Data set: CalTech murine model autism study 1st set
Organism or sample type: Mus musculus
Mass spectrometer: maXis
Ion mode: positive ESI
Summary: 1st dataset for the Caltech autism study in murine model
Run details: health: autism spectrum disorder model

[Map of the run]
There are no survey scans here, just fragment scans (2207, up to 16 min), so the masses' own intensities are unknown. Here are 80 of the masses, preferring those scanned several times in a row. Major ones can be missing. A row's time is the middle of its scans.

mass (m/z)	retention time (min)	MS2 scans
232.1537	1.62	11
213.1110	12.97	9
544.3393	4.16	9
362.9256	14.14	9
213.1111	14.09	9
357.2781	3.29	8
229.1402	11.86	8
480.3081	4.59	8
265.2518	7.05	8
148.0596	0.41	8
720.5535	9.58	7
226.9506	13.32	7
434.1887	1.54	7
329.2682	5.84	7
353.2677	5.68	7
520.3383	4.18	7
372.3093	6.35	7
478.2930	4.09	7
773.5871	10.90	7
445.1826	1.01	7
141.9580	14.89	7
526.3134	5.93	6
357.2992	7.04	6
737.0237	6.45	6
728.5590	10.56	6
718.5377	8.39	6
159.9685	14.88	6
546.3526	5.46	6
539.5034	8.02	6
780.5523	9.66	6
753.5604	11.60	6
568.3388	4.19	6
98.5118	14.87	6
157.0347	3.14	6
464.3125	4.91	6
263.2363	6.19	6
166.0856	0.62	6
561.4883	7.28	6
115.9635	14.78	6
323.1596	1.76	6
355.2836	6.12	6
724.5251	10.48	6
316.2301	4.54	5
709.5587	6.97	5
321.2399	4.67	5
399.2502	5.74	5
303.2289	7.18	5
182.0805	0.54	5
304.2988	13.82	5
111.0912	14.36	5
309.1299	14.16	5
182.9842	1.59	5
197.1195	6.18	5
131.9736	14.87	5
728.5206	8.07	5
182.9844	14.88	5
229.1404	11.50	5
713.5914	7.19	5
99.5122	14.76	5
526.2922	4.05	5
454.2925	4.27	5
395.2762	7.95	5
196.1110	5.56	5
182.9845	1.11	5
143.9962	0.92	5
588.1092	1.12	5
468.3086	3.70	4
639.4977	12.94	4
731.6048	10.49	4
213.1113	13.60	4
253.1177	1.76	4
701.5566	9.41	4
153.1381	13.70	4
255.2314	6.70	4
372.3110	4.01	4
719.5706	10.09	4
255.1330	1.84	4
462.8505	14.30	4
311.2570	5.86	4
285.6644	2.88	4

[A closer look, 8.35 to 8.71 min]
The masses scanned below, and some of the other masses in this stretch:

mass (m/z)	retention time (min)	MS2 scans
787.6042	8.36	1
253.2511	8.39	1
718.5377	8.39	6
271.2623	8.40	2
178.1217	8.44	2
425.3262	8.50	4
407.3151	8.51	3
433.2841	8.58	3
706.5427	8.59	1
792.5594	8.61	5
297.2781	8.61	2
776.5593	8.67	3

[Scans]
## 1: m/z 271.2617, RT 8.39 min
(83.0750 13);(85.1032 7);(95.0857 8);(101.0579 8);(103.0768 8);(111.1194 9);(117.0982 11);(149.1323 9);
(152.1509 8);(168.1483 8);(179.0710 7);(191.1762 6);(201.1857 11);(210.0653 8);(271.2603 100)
C17H35O2+; most likely C17H34O2 as [M+H]+. No structure assigned.

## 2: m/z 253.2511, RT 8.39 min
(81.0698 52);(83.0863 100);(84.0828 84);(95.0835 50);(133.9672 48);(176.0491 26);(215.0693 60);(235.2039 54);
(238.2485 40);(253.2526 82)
Ion formula probably C17H33O+. This ion alone may not settle the call. Much of the strong signal is not assigned to this ion.

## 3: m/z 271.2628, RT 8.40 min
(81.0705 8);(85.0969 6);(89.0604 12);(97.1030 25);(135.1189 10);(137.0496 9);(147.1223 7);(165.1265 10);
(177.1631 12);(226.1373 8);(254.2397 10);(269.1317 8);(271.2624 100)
Ion formula probably C17H35O2+. This scan alone may not settle the call.

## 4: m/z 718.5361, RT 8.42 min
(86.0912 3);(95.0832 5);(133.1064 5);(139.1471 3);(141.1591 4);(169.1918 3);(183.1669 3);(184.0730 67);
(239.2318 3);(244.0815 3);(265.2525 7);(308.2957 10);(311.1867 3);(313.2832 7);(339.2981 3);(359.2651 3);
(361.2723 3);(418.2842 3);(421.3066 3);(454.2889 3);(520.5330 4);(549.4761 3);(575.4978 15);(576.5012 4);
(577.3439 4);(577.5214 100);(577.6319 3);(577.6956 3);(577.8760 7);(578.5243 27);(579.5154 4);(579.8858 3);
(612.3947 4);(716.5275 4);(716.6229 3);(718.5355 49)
Composition C39H77NO8P+; not identified further. Confidence 0.98. Class: Glycerophospholipids. This scan alone may not settle the call.
Assigned peaks: 184.0730 C5H15NO4P+; 265.2525 C18H33O+; 575.4978 C37H67O4+; 718.5355 C39H77NO8P+ precursor

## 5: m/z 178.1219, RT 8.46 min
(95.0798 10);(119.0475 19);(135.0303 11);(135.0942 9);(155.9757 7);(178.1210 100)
Ion formula probably C11H16NO+. This scan alone may not settle the call.

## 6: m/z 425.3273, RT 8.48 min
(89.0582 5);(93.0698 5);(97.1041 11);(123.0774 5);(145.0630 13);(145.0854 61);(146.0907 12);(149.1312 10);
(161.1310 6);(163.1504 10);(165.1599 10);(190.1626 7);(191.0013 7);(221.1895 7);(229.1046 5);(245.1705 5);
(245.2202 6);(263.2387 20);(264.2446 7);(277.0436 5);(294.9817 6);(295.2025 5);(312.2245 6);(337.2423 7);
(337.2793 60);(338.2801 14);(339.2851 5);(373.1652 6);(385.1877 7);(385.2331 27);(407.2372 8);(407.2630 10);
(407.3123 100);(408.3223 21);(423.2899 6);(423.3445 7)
Ion formula probably C25H45O5+.
Assigned peaks: 93.0698 C7H9+; 145.0854 C7H13O3+; 149.1312 C11H17+; 161.1310 C12H17+; 221.1895 C15H25O+; 229.1046 C11H17O5+ (C14H28 lost); 407.3123 C25H43O4+ (H2O lost); 408.3223 C25H44O4+•

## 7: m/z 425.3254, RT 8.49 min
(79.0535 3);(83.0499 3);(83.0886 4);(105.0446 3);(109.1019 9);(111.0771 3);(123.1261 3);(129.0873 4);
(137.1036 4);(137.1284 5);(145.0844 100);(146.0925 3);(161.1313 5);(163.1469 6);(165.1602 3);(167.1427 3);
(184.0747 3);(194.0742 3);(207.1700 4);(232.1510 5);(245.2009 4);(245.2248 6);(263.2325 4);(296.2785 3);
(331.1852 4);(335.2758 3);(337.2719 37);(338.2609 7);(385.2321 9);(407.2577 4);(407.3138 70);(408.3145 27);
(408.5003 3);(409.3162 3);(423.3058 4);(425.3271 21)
Ion formula probably C25H45O5+.
Assigned peaks: 145.0844 C7H13O3+; 161.1313 C12H17+; 163.1469 C12H19+; 245.2248 C18H29+ (C7H16O5 lost); 337.2719 C21H37O3+ (C4H8O2 lost); 407.3138 C25H43O4+ (H2O lost); 425.3271 C25H45O5+ precursor

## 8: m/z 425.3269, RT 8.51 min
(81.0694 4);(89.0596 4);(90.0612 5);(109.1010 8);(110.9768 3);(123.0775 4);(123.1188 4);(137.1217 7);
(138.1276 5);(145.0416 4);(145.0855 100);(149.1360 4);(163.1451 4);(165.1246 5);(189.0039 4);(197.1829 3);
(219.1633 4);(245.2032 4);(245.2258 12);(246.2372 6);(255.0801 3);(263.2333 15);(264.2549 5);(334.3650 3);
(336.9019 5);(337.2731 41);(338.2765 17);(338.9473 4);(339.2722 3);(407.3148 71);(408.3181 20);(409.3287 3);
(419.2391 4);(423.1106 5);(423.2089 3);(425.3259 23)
Ion formula probably C25H45O5+.
Assigned peaks: 109.1010 C8H13+; 145.0855 C7H13O3+; 245.2258 C18H29+ (C7H16O5 lost); 337.2731 C21H37O3+ (C4H8O2 lost); 407.3148 C25H43O4+ (H2O lost); 425.3259 C25H45O5+ precursor

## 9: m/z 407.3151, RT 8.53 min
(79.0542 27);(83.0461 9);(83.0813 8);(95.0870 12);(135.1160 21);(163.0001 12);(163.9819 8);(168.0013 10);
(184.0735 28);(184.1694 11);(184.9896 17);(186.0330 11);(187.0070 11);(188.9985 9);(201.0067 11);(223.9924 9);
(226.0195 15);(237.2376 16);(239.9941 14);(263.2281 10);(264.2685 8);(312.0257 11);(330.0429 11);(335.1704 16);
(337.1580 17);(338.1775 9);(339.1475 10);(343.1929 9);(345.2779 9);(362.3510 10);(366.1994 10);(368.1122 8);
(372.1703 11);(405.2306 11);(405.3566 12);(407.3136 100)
Low-mass fragments fit 135.1160 C10H15+, 79.0542 C6H7+.

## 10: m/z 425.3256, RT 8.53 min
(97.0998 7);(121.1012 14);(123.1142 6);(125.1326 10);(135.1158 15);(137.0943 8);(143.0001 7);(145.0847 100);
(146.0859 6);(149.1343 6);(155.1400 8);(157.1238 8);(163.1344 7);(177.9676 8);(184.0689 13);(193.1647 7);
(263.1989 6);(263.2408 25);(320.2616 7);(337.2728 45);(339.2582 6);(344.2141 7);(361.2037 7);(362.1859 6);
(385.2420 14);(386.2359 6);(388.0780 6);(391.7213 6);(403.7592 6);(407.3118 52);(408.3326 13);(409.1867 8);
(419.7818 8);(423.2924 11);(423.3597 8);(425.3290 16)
Ion formula probably C25H45O5+.
Assigned peaks: 97.0998 C7H13+; 121.1012 C9H13+; 125.1326 C9H17+; 135.1158 C10H15+; 145.0847 C7H13O3+; 263.1989 C17H27O2+ (C8H18O3 lost); 337.2728 C21H37O3+ (C4H8O2 lost); 407.3118 C25H43O4+ (H2O lost); 425.3290 C25H45O5+ precursor

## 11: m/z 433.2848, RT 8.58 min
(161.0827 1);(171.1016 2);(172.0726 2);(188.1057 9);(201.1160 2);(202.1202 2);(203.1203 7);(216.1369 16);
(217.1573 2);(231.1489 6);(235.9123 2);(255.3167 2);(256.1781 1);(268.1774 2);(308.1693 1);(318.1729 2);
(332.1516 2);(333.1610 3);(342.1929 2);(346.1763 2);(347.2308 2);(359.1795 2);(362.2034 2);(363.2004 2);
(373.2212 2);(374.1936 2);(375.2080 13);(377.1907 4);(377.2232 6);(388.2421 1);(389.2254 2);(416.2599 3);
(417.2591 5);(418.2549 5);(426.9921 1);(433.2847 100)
Ion formula probably C28H37N2O2+. This scan alone may not settle the call.

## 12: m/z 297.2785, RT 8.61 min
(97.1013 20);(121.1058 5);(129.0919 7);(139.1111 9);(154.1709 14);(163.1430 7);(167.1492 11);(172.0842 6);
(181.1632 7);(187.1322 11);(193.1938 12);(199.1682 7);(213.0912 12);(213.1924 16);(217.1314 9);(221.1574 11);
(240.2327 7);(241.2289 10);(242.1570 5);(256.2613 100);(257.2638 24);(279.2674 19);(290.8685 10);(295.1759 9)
Ion formula probably C19H37O2+. Much of the strong signal is not assigned to this ion.

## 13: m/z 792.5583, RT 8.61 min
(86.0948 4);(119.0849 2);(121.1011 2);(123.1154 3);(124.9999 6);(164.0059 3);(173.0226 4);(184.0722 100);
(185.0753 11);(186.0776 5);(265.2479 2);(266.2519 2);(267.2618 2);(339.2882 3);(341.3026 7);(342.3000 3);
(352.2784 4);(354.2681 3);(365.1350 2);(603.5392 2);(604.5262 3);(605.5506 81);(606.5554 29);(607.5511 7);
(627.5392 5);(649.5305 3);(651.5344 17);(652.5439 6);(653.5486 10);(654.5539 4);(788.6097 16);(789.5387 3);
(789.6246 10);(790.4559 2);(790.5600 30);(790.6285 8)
Ion formula probably C45H79NO8P+. Confidence 0.86. Class: Glycerophospholipids. This scan alone may not settle the call.
Assigned peaks: 124.9999 C2H6O4P+; 184.0722 C5H15NO4P+; 341.3026 C21H41O3+; 651.5344 C43H71O4+ (C2H8NO4P lost); 653.5486 C43H73O4+ (C2H6NO4P lost)

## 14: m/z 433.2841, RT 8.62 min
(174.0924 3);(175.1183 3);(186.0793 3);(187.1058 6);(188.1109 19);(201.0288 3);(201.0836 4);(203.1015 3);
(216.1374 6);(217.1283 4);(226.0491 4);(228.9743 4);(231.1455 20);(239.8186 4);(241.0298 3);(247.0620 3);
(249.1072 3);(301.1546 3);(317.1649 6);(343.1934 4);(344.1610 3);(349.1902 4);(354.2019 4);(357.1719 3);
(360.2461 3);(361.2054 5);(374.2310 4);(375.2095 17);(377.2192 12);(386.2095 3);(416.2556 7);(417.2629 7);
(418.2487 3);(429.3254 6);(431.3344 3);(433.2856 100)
Ion formula probably C28H37N2O2+. This scan alone may not settle the call.

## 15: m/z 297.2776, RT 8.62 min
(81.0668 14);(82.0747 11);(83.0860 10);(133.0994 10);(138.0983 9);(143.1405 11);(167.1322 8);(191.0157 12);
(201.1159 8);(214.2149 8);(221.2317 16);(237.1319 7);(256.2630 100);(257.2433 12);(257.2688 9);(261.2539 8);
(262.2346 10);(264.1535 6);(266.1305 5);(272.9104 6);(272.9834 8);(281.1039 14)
Ion formula probably C19H37O2+. This scan alone may not settle the call. Much of the strong signal is not assigned to this ion.

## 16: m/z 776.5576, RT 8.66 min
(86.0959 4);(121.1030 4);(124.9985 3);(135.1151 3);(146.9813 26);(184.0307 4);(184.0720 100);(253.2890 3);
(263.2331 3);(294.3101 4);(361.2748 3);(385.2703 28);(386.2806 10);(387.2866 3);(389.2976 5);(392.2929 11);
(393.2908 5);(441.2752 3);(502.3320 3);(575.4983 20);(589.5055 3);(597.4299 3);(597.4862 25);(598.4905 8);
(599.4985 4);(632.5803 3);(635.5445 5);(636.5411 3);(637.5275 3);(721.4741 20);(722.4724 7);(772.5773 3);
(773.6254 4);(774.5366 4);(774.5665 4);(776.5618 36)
Ion formula probably C45H79NO7P+. Confidence 0.53.
Assigned peaks: 86.0959 C5H12N+; 184.0720 C5H15NO4P+; 575.4983 C37H67O4+; 599.4985 C39H67O4+ (C6H12NO3P lost); 776.5618 C45H79NO7P+ precursor

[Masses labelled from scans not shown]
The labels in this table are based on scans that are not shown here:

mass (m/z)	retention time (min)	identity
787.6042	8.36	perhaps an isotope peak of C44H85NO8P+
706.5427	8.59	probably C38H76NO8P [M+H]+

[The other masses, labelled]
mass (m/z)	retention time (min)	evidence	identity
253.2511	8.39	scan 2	tentatively C17H33O+ (the spectrum may be mixed)
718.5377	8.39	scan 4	probably C39H77NO8P+
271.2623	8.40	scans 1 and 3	probably C17H34O2 [M+H]+
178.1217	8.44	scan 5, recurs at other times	tentatively C11H16NO+ (perhaps background, or a peak's tail)
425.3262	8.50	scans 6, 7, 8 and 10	tentatively C25H45O5+
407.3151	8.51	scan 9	unknown
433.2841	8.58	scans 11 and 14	tentatively C28H37N2O2+
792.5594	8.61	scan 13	tentatively C45H79NO8P+
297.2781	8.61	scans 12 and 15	tentatively C19H37O2+ (the spectrum may be mixed)
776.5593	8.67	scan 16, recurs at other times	tentatively C45H79NO7P+ (perhaps background, or a peak's tail)